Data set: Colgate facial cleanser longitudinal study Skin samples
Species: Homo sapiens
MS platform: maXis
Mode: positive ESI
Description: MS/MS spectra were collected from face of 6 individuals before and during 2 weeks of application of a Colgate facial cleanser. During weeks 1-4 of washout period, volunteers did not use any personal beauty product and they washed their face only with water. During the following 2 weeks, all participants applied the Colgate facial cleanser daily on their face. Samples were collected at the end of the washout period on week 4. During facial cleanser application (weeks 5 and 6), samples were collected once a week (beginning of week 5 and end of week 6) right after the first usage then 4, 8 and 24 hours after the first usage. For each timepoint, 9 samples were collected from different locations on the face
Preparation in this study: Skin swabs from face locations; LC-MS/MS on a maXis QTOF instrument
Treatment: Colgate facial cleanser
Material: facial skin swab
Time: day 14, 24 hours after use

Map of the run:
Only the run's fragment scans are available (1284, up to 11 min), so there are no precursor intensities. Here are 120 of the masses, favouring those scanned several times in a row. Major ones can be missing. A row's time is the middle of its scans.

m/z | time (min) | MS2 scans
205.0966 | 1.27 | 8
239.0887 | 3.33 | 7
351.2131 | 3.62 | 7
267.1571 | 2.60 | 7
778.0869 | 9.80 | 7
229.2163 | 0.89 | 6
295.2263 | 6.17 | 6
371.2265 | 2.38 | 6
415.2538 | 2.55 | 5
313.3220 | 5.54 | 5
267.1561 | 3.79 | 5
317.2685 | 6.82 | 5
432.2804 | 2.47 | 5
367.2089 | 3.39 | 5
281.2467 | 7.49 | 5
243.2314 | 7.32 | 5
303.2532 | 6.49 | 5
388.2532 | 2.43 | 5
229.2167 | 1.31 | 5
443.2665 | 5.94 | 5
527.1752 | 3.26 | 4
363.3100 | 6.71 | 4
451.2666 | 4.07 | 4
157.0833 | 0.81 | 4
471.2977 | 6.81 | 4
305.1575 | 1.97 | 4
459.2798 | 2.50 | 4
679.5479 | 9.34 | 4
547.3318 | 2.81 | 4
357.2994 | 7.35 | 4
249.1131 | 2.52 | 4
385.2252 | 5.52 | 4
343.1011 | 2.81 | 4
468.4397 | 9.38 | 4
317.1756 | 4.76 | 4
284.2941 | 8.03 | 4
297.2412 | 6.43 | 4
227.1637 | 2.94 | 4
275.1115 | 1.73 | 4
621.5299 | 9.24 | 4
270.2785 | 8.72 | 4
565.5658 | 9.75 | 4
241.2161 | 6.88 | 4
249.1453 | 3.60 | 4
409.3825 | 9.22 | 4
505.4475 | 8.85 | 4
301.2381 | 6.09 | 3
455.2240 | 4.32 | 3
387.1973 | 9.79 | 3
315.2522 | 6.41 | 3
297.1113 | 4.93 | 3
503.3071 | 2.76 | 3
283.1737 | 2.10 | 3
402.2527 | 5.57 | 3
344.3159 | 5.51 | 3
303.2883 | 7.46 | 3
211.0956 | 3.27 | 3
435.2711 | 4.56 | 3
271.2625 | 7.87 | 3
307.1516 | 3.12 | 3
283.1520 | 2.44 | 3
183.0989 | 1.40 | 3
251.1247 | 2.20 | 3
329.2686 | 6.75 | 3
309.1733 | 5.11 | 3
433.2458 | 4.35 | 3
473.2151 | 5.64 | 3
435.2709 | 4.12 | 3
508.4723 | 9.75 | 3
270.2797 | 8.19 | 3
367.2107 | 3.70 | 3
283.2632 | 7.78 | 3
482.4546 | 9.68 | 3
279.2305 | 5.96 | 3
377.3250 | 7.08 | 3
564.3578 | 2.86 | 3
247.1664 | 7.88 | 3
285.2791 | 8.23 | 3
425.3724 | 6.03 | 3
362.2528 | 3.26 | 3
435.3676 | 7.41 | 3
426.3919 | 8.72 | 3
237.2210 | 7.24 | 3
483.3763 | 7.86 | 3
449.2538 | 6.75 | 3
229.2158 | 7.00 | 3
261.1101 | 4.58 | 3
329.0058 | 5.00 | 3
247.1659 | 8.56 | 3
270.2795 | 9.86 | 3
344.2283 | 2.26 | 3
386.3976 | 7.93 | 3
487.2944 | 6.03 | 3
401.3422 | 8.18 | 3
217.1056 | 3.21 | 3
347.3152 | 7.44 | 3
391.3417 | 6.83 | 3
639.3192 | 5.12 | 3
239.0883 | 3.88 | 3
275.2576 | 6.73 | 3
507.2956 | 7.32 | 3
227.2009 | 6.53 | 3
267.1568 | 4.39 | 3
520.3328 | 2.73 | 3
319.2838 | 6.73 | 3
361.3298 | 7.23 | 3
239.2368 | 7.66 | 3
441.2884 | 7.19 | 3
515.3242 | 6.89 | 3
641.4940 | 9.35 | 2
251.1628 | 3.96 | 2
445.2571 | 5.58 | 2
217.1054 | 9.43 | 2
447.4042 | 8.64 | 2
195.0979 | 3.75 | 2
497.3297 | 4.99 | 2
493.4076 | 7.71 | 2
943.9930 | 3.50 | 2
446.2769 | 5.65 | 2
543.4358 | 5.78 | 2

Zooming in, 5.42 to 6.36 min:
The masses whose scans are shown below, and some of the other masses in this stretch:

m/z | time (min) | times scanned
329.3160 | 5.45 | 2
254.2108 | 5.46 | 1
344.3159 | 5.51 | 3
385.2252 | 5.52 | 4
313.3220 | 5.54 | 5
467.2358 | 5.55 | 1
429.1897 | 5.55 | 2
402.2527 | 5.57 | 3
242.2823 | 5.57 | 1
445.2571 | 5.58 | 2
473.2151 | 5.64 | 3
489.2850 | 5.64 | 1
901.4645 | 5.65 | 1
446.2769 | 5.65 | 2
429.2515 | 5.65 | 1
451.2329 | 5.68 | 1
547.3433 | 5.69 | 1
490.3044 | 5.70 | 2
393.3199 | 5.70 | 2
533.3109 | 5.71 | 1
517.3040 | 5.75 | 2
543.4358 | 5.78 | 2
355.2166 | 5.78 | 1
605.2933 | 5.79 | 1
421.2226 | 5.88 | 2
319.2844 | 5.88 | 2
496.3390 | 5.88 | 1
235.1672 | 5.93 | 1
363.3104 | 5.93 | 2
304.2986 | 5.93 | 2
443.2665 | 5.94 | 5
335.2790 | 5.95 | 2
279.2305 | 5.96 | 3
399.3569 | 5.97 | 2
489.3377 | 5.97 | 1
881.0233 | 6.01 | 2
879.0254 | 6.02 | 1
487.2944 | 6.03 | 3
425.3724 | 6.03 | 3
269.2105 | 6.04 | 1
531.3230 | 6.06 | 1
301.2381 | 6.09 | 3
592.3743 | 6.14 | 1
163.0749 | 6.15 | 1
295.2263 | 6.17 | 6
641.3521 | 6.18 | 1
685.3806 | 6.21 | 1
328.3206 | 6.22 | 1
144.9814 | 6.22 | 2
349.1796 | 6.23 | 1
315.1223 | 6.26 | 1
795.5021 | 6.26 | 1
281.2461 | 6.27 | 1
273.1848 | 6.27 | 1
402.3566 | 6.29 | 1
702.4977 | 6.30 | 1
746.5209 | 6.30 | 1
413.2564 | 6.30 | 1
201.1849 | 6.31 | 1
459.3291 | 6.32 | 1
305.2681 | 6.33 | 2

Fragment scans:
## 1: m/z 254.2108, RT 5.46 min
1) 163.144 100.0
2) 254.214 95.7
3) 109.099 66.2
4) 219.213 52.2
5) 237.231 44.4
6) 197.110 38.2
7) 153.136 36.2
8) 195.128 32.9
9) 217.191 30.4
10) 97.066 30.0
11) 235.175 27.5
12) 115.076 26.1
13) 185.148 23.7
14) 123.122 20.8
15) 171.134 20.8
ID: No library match. No formula scored well. By mass alone: 115.076 C6H11O2+, 97.066 C6H9O+.

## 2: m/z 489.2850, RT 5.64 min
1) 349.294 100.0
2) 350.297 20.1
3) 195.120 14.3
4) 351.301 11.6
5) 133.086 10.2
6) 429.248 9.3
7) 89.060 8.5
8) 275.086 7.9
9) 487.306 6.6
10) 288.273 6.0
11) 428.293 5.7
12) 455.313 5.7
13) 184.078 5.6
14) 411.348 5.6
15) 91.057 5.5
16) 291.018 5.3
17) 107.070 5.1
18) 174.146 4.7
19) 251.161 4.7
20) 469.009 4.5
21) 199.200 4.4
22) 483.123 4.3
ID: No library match. No formula scored well. By mass alone: 107.070 C4H11O3+, 89.060 C4H9O2+.

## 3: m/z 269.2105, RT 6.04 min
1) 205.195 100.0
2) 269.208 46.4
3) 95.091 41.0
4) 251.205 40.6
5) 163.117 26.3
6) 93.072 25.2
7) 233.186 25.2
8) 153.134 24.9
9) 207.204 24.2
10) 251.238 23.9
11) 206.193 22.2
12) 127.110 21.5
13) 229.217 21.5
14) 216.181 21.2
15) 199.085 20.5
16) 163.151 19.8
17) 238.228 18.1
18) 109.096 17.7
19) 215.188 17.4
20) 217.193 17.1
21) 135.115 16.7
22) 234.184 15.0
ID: Fragment formulas: 205.195 C15H25+, 127.110 C8H15O+. The ion is C16H29O3+. Some main peaks are unassigned, so the spectrum may be mixed.

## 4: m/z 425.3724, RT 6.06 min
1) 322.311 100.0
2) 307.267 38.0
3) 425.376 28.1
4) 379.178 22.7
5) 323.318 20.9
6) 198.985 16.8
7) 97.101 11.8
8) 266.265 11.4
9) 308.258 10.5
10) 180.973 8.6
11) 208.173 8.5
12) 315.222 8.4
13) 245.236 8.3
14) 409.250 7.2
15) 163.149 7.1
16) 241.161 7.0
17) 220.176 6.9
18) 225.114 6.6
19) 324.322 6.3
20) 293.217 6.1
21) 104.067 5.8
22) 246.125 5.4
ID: Peaks explained: 322.311 C21H40NO+, 308.258 C19H34NO2+, 163.149 C12H19+, 97.101 C7H13+. C25H49N2O3+; most likely C25H48N2O3 as [M+H]+. No structure assigned. Estimated probability 0.83. Class: Carboxylic acids and derivatives.
Possible structures (probability):
CCCCCCCCC=CCCCCCCCC(=O)NCCC[N+](C)(C)CC(=O)[O-] as [M+H]+: 0.38
CCCCCCCCC=CCCCCCCCC(=O)NCCC[N+](C)(C)CC(=O)O as [M]+: 0.13
other: 0.49

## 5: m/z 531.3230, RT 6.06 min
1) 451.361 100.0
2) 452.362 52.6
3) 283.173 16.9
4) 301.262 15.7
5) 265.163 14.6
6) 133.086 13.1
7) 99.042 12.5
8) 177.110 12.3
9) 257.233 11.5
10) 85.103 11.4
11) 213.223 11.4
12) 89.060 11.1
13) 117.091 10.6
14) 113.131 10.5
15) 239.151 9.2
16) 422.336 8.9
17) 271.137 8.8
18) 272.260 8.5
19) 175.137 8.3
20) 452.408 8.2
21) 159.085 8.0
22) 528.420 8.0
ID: Ion formula probably C24H51O10S+. This scan alone may not settle the call. Estimated probability 0.65.
Possible structures for C24H50O10S [M+H]+ (probability):
CCCCCCCCCCCCOCCOCCOCCOCCOCCOCCOS(=O)(=O)O: 0.24
other: 0.76

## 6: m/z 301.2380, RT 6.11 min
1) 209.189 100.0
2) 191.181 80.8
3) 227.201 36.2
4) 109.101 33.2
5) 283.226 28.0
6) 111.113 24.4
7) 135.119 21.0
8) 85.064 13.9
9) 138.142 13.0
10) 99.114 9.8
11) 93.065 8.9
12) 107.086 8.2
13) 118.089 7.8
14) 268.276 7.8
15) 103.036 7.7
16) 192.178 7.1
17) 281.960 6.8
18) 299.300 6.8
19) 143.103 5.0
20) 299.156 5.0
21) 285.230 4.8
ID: The ion is C17H33O4+. This scan alone may not settle the call. Estimated probability 0.94.

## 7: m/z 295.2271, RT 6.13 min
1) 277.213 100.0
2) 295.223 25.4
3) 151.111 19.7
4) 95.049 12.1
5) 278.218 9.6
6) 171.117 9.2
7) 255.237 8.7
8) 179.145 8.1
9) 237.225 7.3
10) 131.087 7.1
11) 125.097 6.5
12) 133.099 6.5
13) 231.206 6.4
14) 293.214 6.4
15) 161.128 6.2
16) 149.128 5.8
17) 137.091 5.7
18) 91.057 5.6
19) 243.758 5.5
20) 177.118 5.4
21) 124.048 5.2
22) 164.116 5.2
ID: The ion is C18H31O3+.

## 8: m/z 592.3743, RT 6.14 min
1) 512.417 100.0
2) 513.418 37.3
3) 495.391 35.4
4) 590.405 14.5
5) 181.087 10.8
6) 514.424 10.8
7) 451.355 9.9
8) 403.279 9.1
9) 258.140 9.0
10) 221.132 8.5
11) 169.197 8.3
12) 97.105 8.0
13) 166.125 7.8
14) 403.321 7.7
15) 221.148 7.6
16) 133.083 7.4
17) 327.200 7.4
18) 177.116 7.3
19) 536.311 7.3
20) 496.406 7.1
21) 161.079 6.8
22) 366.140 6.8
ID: Ion formula probably C26H58NO11S+. This scan alone may not settle the call.

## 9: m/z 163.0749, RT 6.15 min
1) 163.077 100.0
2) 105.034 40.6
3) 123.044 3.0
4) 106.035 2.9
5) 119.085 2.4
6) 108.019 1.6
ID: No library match. Formula candidates: C10H11O2+, score 0.80.

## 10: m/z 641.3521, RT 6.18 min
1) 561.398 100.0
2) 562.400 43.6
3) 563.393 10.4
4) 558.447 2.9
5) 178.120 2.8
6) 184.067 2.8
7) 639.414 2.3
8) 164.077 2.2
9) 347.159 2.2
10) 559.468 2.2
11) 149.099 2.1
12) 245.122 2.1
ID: C28H58NaO12S+; most likely C28H58O12S as [M+Na]+. No structure assigned. This ion alone may not settle the call. Estimated probability 0.74.

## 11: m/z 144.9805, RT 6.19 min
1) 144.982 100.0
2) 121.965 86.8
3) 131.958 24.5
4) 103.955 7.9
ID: Likely inorganic or metal-containing ion. Estimated probability 0.80.

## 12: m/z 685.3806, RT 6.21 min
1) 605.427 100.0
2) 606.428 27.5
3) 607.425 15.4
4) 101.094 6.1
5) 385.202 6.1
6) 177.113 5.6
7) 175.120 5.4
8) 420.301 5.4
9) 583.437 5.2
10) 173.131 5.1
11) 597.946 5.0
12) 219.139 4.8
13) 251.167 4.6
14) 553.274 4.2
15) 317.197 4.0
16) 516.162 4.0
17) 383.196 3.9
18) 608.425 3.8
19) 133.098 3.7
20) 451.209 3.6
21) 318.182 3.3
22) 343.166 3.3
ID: C30H62NaO13S+; most likely C30H62O13S as [M+Na]+. No structure assigned. This scan alone may not settle the call. Estimated probability 0.73.
Possible structures for C30H62O13S [M+Na]+ (probability):
CCCCCCCCCCCCOCCOCCOCCOCCOCCOCCOCCOCCOCCOS(=O)(=O)O: 0.34
other: 0.66

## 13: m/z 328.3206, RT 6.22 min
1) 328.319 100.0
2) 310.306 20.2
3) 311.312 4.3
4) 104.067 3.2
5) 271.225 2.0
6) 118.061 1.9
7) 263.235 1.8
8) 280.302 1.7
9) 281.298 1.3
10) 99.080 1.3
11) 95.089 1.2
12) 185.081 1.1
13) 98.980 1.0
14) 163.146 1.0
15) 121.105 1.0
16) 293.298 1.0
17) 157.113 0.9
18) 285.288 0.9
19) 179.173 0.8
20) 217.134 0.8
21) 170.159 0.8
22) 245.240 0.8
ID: Ion formula probably C20H42NO2+.

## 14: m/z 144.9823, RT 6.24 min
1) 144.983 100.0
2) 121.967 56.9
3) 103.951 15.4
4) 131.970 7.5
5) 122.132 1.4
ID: Likely inorganic or metal-containing ion. Estimated probability 0.80.

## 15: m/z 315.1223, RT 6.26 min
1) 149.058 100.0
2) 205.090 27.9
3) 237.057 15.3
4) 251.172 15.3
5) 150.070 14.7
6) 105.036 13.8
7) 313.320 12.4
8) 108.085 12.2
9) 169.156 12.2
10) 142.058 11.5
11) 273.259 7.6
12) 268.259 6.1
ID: C18H19O5+; most likely C18H18O5 as [M+H]+. No structure assigned. Some main peaks are unassigned, so the spectrum may be mixed.

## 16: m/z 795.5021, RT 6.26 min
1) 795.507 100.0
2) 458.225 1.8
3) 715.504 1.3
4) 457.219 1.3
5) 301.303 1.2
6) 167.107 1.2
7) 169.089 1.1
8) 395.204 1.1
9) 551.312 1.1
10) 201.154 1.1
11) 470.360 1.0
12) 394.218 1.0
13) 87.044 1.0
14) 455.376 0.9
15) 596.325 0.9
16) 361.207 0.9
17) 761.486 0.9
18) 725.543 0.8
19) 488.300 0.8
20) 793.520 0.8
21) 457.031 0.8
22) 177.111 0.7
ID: Ion formula probably C38H76NaO15+. This ion alone may not settle the call.

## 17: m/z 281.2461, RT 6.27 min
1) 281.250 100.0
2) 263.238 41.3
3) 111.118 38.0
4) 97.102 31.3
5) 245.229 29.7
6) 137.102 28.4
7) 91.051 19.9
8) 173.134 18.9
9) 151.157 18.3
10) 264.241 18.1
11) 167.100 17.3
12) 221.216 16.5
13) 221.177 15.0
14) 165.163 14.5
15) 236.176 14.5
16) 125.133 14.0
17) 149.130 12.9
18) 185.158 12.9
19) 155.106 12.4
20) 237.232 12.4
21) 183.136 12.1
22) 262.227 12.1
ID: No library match. No formula scored well. By mass alone: 165.163 C12H21+, 125.133 C9H17+, 111.118 C8H15+, 97.102 C7H13+.

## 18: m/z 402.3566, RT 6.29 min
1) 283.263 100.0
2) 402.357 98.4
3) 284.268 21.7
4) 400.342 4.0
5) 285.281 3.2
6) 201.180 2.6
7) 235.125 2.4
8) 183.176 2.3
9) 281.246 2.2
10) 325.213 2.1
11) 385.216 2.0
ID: Tentatively 2-hexadecanoyloxyethyl-bis(2-hydroxyethyl)-methylazanium, CCCCCCCCCCCCCCCC(=O)OCC[N+](C)(CCO)CCO or a related isomer (C23H48NO4, [M]+). This scan alone may not settle the call. Estimated probability 0.64.

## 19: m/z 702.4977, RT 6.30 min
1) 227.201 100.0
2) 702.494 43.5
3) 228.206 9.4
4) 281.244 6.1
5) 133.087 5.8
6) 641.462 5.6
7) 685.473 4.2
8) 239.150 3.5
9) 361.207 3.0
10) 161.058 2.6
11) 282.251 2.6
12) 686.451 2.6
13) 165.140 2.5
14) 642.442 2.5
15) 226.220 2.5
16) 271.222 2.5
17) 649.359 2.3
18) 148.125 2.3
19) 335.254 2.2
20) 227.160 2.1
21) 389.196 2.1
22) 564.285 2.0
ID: Tentatively CCCCCCCCCCCC(=O)OCCOCCOCCOCCOCCOCCOCCOCCOCCOCCOCCO or a related isomer (C34H68O13, [M+NH4]+). This scan alone may not settle the call. Estimated probability 0.62.

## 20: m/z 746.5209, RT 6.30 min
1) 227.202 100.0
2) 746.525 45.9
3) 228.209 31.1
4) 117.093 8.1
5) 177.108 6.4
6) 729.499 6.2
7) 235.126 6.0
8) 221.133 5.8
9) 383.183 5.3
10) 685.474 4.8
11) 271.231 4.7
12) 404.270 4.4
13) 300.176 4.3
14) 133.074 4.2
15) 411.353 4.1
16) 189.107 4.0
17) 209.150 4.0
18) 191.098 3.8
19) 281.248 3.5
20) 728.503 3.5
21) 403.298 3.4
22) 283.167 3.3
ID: Tentatively CCCCCCCCCCCC(=O)OCCOCCOCCOCCOCCOCCOCCOCCOCCOCCOCCOCCO or a related isomer (C36H72O14, [M+NH4]+). Estimated probability 0.62. Class: Fatty Acyls. This scan alone may not settle the call.

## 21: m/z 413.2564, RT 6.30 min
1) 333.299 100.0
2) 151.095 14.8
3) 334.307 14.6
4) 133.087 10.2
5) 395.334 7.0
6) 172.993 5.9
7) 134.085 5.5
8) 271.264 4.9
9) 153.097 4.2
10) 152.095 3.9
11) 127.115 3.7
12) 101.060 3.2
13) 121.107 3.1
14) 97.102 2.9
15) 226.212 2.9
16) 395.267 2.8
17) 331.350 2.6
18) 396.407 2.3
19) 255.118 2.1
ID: Tentatively 2-[2-(2-tridecoxyethoxy)ethoxy]ethyl hydrogen sulfate, CCCCCCCCCCCCCOCCOCCOCCOS(=O)(=O)O or a related isomer (C19H40O7S, [M+H]+). This scan alone may not settle the call. Estimated probability 0.66.

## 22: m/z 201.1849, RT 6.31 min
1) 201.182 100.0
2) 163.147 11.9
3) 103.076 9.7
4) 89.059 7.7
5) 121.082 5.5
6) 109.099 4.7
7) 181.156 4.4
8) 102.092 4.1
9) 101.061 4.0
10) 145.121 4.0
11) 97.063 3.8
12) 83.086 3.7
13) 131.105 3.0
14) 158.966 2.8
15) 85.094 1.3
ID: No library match. No formula scored well. By mass alone: 101.061 C5H9O2+, 89.059 C4H9O2+, 83.086 C6H11+. Often a marker: 89.059 (polyethylene glycol unit); isomers are possible.

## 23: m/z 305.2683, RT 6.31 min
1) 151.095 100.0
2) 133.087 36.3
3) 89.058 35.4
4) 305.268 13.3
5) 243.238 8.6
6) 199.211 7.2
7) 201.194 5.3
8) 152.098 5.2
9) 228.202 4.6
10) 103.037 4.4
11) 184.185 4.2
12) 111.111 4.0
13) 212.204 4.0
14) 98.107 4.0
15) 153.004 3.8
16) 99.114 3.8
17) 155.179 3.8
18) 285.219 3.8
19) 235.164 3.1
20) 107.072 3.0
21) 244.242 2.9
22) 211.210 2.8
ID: C17H37O4+; most likely C17H36O4 as [M+H]+. No structure assigned. This scan alone may not settle the call. Estimated probability 0.87.

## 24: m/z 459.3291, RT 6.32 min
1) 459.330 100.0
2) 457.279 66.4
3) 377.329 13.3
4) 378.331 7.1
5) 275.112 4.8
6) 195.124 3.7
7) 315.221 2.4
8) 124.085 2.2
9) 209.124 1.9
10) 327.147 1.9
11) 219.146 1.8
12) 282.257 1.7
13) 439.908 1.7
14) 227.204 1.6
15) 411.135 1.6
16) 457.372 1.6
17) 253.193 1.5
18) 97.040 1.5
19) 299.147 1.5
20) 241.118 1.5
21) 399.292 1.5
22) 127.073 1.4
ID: Ion formula probably C23H48NaO7+. This ion alone may not settle the call.

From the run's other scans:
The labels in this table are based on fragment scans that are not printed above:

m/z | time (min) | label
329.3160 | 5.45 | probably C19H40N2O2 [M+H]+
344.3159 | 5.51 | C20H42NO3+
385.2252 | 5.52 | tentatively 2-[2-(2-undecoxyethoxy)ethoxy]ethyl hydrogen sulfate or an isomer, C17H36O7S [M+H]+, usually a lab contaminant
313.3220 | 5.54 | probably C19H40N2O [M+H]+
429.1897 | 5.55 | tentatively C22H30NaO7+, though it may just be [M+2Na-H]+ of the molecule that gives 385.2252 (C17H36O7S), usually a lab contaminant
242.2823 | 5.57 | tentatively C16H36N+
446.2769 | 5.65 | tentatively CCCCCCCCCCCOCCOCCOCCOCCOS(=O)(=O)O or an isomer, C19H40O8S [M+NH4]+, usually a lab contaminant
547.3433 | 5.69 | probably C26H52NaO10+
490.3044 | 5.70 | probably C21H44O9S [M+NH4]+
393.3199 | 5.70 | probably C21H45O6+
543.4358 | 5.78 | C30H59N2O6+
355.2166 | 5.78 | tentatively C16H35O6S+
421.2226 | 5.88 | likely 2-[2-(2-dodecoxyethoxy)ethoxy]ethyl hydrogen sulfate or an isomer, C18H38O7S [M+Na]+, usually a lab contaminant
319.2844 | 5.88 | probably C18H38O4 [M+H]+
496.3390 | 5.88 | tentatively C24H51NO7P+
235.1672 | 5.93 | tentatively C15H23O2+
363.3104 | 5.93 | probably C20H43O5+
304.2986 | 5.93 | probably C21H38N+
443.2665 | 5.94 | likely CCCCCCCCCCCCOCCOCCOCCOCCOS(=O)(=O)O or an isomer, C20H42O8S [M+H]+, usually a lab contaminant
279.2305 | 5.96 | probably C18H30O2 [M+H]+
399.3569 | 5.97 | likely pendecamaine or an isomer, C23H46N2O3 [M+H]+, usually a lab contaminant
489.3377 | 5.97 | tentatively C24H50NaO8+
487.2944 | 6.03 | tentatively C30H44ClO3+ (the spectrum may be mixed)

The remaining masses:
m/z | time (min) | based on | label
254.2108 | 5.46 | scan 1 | unknown
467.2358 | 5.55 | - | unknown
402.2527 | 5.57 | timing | probably [M+NH4]+ of the molecule that gives 385.2252 (C17H36O7S), usually a lab contaminant
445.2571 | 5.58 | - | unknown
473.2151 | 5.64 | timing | probably [M+2Na-H]+ of the molecule that gives 446.2769 (tentatively CCCCCCCCCCCOCCOCCOCCOCCOS(=O)(=O)O or an isomer), usually a lab contaminant
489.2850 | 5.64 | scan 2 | unknown
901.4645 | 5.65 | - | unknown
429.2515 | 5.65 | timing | probably [M+H]+ of the molecule that gives 446.2769 (tentatively CCCCCCCCCCCOCCOCCOCCOCCOS(=O)(=O)O or an isomer), usually a lab contaminant
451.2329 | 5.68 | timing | probably [M+Na]+ of the molecule that gives 446.2769 (tentatively CCCCCCCCCCCOCCOCCOCCOCCOS(=O)(=O)O or an isomer), usually a lab contaminant
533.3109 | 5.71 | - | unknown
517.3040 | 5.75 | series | probably a PEG-type polymer or detergent, one of a series 44.026 Da apart in neutral mass
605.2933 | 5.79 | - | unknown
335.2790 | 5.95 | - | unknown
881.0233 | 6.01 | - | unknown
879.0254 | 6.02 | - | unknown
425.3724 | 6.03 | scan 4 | probably C25H48N2O3 [M+H]+
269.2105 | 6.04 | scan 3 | probably C16H29O3+ (the spectrum may be mixed)
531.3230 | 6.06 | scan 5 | tentatively C24H51O10S+
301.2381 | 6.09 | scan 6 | probably C17H33O4+
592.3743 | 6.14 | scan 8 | tentatively C26H58NO11S+
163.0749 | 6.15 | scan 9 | unknown
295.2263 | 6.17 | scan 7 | probably C18H31O3+
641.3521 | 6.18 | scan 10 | probably C28H58O12S [M+Na]+
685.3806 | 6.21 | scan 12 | probably C30H62O13S [M+Na]+
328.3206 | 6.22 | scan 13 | tentatively C20H42NO2+
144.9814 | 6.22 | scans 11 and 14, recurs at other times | probably an inorganic or metal-containing ion (perhaps background, or a peak's tail)
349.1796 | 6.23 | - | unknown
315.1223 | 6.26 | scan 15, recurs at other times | probably C18H18O5 [M+H]+ (the spectrum may be mixed) (perhaps background, or a peak's tail)
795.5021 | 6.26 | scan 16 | tentatively C38H76NaO15+
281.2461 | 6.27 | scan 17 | unknown
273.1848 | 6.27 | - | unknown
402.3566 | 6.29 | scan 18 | tentatively 2-hexadecanoyloxyethyl-bis(2-hydroxyethyl)-methylazanium or an isomer, C23H48NO4 [M]+, usually a lab contaminant
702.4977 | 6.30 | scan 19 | tentatively CCCCCCCCCCCC(=O)OCCOCCOCCOCCOCCOCCOCCOCCOCCOCCOCCO or an isomer, C34H68O13 [M+NH4]+, usually a lab contaminant
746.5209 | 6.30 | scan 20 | tentatively CCCCCCCCCCCC(=O)OCCOCCOCCOCCOCCOCCOCCOCCOCCOCCOCCOCCO or an isomer, C36H72O14 [M+NH4]+, usually a lab contaminant
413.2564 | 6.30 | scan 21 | tentatively 2-[2-(2-tridecoxyethoxy)ethoxy]ethyl hydrogen sulfate or an isomer, C19H40O7S [M+H]+, usually a lab contaminant
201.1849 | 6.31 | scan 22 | unknown
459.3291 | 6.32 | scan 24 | tentatively C23H48NaO7+
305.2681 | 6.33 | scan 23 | probably C17H36O4 [M+H]+

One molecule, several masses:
- At 5.52 min, 2 masses probably come from one molecule, tentatively 2-[2-(2-undecoxyethoxy)ethoxy]ethyl hydrogen sulfate or an isomer (C17H36O7S), usually a lab contaminant: 385.2252 [M+H]+ and 402.2527 [M+NH4]+.
- At 5.65 min, 4 masses probably come from one molecule, tentatively CCCCCCCCCCCOCCOCCOCCOCCOS(=O)(=O)O or an isomer (C19H40O8S), usually a lab contaminant: 446.2769 [M+NH4]+, 429.2515 [M+H]+, 451.2329 [M+Na]+ and 473.2151 [M+2Na-H]+.